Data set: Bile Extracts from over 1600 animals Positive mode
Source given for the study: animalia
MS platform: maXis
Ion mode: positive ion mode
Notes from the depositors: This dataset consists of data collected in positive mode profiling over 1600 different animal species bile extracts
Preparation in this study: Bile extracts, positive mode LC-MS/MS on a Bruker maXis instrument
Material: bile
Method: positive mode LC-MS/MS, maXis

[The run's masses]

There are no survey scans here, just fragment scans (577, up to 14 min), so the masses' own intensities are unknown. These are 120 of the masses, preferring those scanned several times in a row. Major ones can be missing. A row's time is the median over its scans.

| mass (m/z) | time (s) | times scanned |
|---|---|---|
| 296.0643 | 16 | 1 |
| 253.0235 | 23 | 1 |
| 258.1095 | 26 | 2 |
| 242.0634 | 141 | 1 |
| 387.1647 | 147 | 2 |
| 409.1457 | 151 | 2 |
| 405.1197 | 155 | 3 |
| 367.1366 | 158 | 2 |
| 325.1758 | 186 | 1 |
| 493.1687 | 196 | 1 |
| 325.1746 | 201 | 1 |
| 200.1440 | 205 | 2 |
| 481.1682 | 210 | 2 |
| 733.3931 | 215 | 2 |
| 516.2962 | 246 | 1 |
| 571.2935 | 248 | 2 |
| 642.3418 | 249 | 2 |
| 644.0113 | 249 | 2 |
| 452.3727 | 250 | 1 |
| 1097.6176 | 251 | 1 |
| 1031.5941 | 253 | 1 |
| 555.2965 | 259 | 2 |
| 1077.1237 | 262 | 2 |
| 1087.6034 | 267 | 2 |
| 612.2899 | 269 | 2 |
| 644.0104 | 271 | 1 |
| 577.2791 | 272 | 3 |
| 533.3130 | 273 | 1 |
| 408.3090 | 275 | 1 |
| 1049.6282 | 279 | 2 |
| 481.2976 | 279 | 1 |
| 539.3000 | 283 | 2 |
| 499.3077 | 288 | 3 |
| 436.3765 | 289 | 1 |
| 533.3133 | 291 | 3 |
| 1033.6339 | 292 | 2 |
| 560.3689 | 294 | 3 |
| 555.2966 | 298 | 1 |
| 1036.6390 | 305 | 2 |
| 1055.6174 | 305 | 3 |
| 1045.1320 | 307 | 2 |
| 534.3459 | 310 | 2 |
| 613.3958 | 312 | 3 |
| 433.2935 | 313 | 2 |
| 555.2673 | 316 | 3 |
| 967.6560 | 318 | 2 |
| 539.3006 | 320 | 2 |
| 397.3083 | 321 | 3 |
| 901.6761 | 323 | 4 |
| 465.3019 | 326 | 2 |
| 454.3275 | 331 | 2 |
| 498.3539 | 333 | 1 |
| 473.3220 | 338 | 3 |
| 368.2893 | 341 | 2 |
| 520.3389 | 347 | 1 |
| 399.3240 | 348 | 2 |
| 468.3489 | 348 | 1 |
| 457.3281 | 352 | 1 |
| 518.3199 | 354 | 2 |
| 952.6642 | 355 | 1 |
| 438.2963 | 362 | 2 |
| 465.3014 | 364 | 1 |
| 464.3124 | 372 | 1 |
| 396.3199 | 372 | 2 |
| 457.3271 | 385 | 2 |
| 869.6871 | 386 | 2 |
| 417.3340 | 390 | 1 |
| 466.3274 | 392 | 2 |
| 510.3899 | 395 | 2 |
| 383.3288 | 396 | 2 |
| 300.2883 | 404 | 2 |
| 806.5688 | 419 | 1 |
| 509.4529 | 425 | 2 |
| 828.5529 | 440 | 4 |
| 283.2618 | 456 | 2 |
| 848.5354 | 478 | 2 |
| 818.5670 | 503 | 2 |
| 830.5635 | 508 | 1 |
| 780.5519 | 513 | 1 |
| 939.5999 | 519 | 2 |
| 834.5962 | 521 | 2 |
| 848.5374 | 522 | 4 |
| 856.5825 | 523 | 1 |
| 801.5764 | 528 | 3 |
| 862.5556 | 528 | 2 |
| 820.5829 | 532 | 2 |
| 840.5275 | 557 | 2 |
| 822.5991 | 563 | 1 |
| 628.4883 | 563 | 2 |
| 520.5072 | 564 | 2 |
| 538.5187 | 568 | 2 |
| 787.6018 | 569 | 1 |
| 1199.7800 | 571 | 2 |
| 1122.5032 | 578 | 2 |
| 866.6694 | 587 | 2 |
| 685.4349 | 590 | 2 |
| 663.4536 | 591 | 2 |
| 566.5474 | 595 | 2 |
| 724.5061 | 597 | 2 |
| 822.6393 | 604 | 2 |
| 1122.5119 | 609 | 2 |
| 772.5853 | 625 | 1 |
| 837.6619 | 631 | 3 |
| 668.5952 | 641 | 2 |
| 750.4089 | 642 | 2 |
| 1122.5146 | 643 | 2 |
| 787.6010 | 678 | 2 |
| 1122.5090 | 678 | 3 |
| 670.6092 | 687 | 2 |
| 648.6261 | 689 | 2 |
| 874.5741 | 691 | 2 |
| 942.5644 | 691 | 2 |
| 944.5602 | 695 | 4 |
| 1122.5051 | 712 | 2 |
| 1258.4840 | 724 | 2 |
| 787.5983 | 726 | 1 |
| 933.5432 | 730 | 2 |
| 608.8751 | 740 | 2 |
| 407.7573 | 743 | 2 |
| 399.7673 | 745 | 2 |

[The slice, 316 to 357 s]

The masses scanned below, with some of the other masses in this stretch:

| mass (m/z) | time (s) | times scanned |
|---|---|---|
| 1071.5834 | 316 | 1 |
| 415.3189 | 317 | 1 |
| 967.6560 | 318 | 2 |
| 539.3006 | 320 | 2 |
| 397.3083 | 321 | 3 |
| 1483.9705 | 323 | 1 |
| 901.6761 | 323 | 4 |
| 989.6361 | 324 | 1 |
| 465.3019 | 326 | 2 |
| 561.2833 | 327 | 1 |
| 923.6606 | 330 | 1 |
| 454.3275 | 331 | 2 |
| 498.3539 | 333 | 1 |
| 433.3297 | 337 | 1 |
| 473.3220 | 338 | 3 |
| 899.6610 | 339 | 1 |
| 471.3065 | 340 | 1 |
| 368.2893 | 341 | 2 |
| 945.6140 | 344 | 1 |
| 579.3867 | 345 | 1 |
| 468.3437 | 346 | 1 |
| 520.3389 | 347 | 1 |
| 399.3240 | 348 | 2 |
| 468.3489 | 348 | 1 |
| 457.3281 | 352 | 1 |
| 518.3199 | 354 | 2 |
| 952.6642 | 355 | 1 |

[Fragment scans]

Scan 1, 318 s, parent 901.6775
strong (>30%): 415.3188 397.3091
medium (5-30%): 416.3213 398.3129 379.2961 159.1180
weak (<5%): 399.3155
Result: The ion is C54H93O10+. Confidence 0.98.
Peak assignments:
  379.2961 = C27H39O+
  397.3091 = C27H41O2+
  415.3188 = C27H43O3+

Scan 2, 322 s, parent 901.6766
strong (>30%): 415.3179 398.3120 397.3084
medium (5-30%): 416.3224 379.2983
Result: The ion is C54H93O10+. Confidence 0.98. Likely class: Steroids and steroid derivatives.
Peak assignments:
  379.2983 = C27H39O+
  397.3084 = C27H41O2+
  415.3179 = C27H43O3+

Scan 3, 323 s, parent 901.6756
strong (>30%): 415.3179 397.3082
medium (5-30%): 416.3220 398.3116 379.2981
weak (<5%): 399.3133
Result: The ion is C54H93O10+. Confidence 0.98.
Peak assignments:
  379.2981 = C27H39O+
  397.3082 = C27H41O2+
  415.3179 = C27H43O3+

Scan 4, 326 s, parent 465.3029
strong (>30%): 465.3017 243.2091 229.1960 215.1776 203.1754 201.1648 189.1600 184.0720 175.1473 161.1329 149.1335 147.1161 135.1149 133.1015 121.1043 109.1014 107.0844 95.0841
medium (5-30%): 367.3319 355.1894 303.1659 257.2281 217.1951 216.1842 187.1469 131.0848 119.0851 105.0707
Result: By mass alone: 161.1329 C12H17+, 147.1161 C11H15+, 133.1015 C10H13+, 131.0848 C10H11+, 119.0851 C9H11+, 109.1014 C8H13+, 105.0707 C8H9+.

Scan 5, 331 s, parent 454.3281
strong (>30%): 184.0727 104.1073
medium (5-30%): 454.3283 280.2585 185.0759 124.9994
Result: Probably LPC O-14:0, C22H48NO6P, as [M+H]+. Confidence 0.79.
Peak assignments:
  104.1073 = C5H14NO+
  124.9994 = C2H6O4P+
  184.0727 = C5H15NO4P+
  454.3283 = C22H49NO6P+ precursor

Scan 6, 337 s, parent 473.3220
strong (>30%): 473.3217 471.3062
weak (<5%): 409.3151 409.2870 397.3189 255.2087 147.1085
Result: Ion formula probably C27H46NaO5+. A better scan would help confirm this.

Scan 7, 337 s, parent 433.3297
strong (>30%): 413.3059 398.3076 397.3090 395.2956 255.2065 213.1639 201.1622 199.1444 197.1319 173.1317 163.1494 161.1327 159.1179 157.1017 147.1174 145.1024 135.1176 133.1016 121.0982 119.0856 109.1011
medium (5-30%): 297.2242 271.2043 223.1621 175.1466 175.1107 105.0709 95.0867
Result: The ion is C27H45O4+. Confidence 1.00.
Chance of each structure:
  3beta,4beta-dihydroxycholest-5-en-26-oate, CC(CCCC(C)C1CCC2C3CC=C4C(O)C(O)CCC4(C)C3CCC12C)C(=O)O as [M+H]+: 0.09
  3beta,7alpha-Dihydroxy-5-cholestenoate, CC(CCCC(C)C1CCC2C3C(O)C=C4CC(O)CCC4(C)C3CCC12C)C(=O)O as [M+H]+: 0.08
  CC(CCCC(C)C1CC(O)C2C3C(O)CC4CC(O)CCC4(C)C3CCC12C)C(=O)O as [M+H-H2O]+: 0.04
  something else: 0.79
Peak assignments:
  105.0709 = C8H9+
  109.1011 = C8H13+
  119.0856 = C9H11+
  133.1016 = C10H13+
  135.1176 = C10H15+
  147.1174 = C11H15+
  157.1017 = C12H13+
  161.1327 = C12H17+
  173.1317 = C13H17+
  175.1107 = C12H15O+
  175.1466 = C13H19+
  197.1319 = C15H17+
  201.1622 = C15H21+
  213.1639 = C16H21+
  271.2043 = C19H27O+
  397.3090 = C27H41O2+

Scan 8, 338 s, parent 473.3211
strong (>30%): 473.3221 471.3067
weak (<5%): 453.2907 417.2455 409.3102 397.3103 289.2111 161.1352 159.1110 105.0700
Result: Ion formula probably C27H46NaO5+.

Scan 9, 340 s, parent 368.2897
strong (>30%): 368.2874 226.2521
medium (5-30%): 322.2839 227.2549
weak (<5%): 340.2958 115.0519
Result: Best formula C20H37N3O3 as [M+H]+; not identified further.
Peak assignments:
  226.2521 = C15H32N+
  322.2839 = C19H36N3O+
  340.2958 = C19H38N3O2+
  368.2874 = C20H38N3O3+ precursor

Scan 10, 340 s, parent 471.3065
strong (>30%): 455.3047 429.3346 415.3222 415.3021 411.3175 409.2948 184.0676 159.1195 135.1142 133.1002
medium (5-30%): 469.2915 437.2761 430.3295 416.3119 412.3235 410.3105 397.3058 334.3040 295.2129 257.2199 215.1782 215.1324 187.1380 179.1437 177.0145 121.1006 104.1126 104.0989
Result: The ion is C27H44NaO5+. A better scan would help confirm this. Some main peaks are unassigned, so the spectrum may be mixed.

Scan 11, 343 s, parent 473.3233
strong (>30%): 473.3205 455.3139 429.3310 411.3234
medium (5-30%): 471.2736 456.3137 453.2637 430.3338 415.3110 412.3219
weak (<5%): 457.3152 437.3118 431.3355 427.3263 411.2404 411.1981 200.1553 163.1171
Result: Ion formula probably C27H46NaO5+. A better scan would help confirm this. Confidence 0.78.
Chance of each structure for C27H46O5 [M+Na]+:
  trihydroxycholestanoic acid, CC(CCCC(C)C1CCC2C3C(O)CC4CC(O)CCC4(C)C3CC(O)C12C)C(=O)O: 0.24
  something else: 0.76
Peak assignments:
  411.3234 = C26H44NaO2+
  429.3310 = C26H46NaO3+
  455.3139 = C27H44NaO4+
  473.3205 = C27H46NaO5+ precursor

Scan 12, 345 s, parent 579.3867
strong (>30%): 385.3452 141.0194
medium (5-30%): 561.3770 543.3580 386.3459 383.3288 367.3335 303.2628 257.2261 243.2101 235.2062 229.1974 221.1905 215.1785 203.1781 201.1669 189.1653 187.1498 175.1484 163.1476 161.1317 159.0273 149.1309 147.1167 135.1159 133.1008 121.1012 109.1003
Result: Ion formula probably C33H55O8+. Confidence 0.66.
Chance of each structure for C33H56O9 [M+H-H2O]+:
  CC(CO)CCCC(C)C1CCC2C3C(O)CC4CC(OC5OC(C(=O)O)C(O)C(O)C5O)CCC4(C)C3CCC12C (in silico): 0.07
  CC(CCCC(C)C1CCC2C3C(O)CC4CC(O)CCC4(C)C3CCC12C)COC1OC(C(=O)O)C(O)C(O)C1O (in silico): 0.03
  something else: 0.90
Peak assignments:
  109.1003 = C8H13+
  121.1012 = C9H13+
  133.1008 = C10H13+
  135.1159 = C10H15+
  147.1167 = C11H15+
  161.1317 = C12H17+
  163.1476 = C12H19+
  175.1484 = C13H19+
  203.1781 = C15H23+
  215.1785 = C16H23+
  221.1905 = C15H25O+
  235.2062 = C16H27O+
  243.2101 = C18H27+
  257.2261 = C19H29+
  367.3335 = C27H43+
  383.3288 = C27H43O+
  385.3452 = C27H45O+
  561.3770 = C33H53O7+

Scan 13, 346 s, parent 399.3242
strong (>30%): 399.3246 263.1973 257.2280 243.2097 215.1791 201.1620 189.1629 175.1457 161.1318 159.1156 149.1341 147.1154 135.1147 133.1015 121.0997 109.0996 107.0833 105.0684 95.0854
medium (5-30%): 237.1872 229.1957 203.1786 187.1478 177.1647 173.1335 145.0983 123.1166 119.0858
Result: Ion C27H43O2+, likely [M+H-2H2O]+ of C27H46O4; structure open. Confidence 0.73.
Chance of each structure:
  3beta,7beta-Dihydroxy-5beta-cholestan-26-oic acid, CC(CCCC(C)C1CCC2C3C(O)CC4CC(O)CCC4(C)C3CCC12C)C(=O)O as [M+H-2H2O]+: 0.10
  3-hydroxy-5-cholestenoic acid, CC(CCCC(C)C1CCC2C3CC=C4CC(O)CCC4(C)C3CCC12C)C(=O)O as [M+H-H2O]+: 0.10
  something else: 0.80
Peak assignments:
  95.0854 = C7H11+
  119.0858 = C9H11+
  123.1166 = C9H15+
  133.1015 = C10H13+
  147.1154 = C11H15+
  159.1156 = C12H15+
  161.1318 = C12H17+
  177.1647 = C13H21+
  187.1478 = C14H19+
  189.1629 = C14H21+
  201.1620 = C15H21+
  203.1786 = C15H23+
  215.1791 = C16H23+
  229.1957 = C17H25+
  243.2097 = C18H27+
  399.3246 = C27H43O2+ precursor

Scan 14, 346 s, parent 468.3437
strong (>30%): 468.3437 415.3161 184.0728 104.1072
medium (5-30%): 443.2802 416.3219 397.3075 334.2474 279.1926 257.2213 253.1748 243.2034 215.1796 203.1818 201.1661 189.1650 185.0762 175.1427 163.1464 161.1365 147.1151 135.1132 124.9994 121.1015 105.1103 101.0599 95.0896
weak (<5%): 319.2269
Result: A weak lead: LPC O-15:0, C23H50NO6P, [M+H]+. Confidence 0.63.
Peak assignments:
  101.0599 = C5H9O2+
  104.1072 = C5H14NO+
  121.1015 = C9H13+
  124.9994 = C2H6O4P+
  184.0728 = C5H15NO4P+
  215.1796 = C16H23+
  397.3075 = C20H46O5P+
  468.3437 = C23H51NO6P+ precursor

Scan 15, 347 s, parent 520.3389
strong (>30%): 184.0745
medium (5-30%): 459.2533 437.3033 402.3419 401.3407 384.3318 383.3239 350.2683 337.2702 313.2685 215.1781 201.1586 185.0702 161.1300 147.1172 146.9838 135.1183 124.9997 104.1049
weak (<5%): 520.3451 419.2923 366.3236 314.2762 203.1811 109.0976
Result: A weak lead: LPC 18:2, C26H50NO7P, [M+H]+. Confidence 0.59.
Peak assignments:
  124.9997 = C2H6O4P+
  147.1172 = C11H15+
  215.1781 = C16H23+
  350.2683 = C21H36NO3+
  419.2923 = C22H44O5P+
  437.3033 = C22H46O6P+
  520.3451 = C26H51NO7P+ precursor

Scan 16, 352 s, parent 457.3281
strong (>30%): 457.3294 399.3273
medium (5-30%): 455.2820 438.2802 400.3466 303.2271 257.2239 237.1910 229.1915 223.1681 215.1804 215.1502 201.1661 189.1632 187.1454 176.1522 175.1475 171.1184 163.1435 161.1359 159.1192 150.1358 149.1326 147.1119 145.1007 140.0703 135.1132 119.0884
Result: Comes out with scan 13, and together they fit one molecule, C27H46O4, as [M+H-2H2O]+ there and [M+Na]+ here. So this ion is probably C27H46NaO4+.

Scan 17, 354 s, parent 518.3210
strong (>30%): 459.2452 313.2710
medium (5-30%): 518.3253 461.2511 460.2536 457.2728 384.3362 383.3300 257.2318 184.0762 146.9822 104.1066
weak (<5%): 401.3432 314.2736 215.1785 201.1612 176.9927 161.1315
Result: Lipid LPC 16:0 (C24H50NO7P, [M+Na]+); chains and positions are not fixed. Confidence 0.92.
Peak assignments:
  104.1066 = C5H14NO+
  161.1315 = C12H17+
  176.9927 = C3H7NaO5P+
  184.0762 = C12H10NO+
  215.1785 = C16H23+
  313.2710 = C19H37O3+
  459.2452 = C21H41NaO7P+
  518.3253 = C24H50NNaO7P+ precursor

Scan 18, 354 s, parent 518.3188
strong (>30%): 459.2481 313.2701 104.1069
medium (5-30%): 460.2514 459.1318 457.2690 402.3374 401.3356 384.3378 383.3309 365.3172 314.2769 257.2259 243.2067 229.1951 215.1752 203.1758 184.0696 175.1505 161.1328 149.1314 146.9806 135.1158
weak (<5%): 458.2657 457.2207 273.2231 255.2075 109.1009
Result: Probably LPC 16:0, C24H50NO7P, as [M+Na]+. Confidence 0.89.
Peak assignments:
  104.1069 = C5H14NO+
  109.1009 = C8H13+
  135.1158 = C10H15+
  149.1314 = C11H17+
  161.1328 = C12H17+
  229.1951 = C17H25+
  257.2259 = C19H29+
  365.3172 = C20H46O3P+
  457.2690 = C22H43NaO6P+
  458.2657 = C21H42NNaO6P+
  459.2481 = C21H41NaO7P+

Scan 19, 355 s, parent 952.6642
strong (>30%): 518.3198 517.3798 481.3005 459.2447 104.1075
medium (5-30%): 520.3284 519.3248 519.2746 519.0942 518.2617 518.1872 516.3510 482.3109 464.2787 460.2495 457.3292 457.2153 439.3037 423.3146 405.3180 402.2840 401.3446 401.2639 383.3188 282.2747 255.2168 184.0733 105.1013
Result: By mass alone: 105.1013 C4H13N2O+, 104.1075 C5H14NO+. Commonly read as 104.1075 (choline), though other structures fit.

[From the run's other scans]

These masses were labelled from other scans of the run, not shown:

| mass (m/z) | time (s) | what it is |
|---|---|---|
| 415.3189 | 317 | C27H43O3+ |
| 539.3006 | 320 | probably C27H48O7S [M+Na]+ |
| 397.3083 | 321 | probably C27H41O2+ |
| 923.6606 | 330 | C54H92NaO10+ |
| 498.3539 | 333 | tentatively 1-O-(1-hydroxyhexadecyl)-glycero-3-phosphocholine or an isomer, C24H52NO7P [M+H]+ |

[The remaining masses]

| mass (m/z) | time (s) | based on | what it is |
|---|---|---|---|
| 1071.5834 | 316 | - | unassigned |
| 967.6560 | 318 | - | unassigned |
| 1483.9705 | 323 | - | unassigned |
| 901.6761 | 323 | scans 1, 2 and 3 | C54H93O10+ |
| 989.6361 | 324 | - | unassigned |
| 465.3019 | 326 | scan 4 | unassigned |
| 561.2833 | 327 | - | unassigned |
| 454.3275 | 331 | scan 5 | likely LPC O-14:0, C22H48NO6P [M+H]+ |
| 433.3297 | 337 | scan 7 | C27H45O4+ |
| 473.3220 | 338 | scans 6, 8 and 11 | tentatively C27H46NaO5+ |
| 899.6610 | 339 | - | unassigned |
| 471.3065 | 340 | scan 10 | probably C27H44NaO5+ (the spectrum may be mixed) |
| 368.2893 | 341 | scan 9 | probably C20H37N3O3 [M+H]+ |
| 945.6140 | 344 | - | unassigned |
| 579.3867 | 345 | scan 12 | tentatively C33H55O8+ |
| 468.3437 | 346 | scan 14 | tentatively LPC O-15:0, C23H50NO6P [M+H]+ |
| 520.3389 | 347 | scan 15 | tentatively LPC 18:2, C26H50NO7P [M+H]+ |
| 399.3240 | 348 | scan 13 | probably C27H46O4 [M+H-2H2O]+ |
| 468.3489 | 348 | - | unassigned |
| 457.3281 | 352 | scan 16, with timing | probably [M+Na]+ of the molecule that gives 399.3240 (C27H46O4) |
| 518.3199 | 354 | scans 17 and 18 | LPC 16:0, C24H50NO7P [M+Na]+ |
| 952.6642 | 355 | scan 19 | unassigned |

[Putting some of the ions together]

- At 348 s, 2 masses probably come from one molecule, C27H46O4: 399.3240 [M+H-2H2O]+ and 457.3281 [M+Na]+.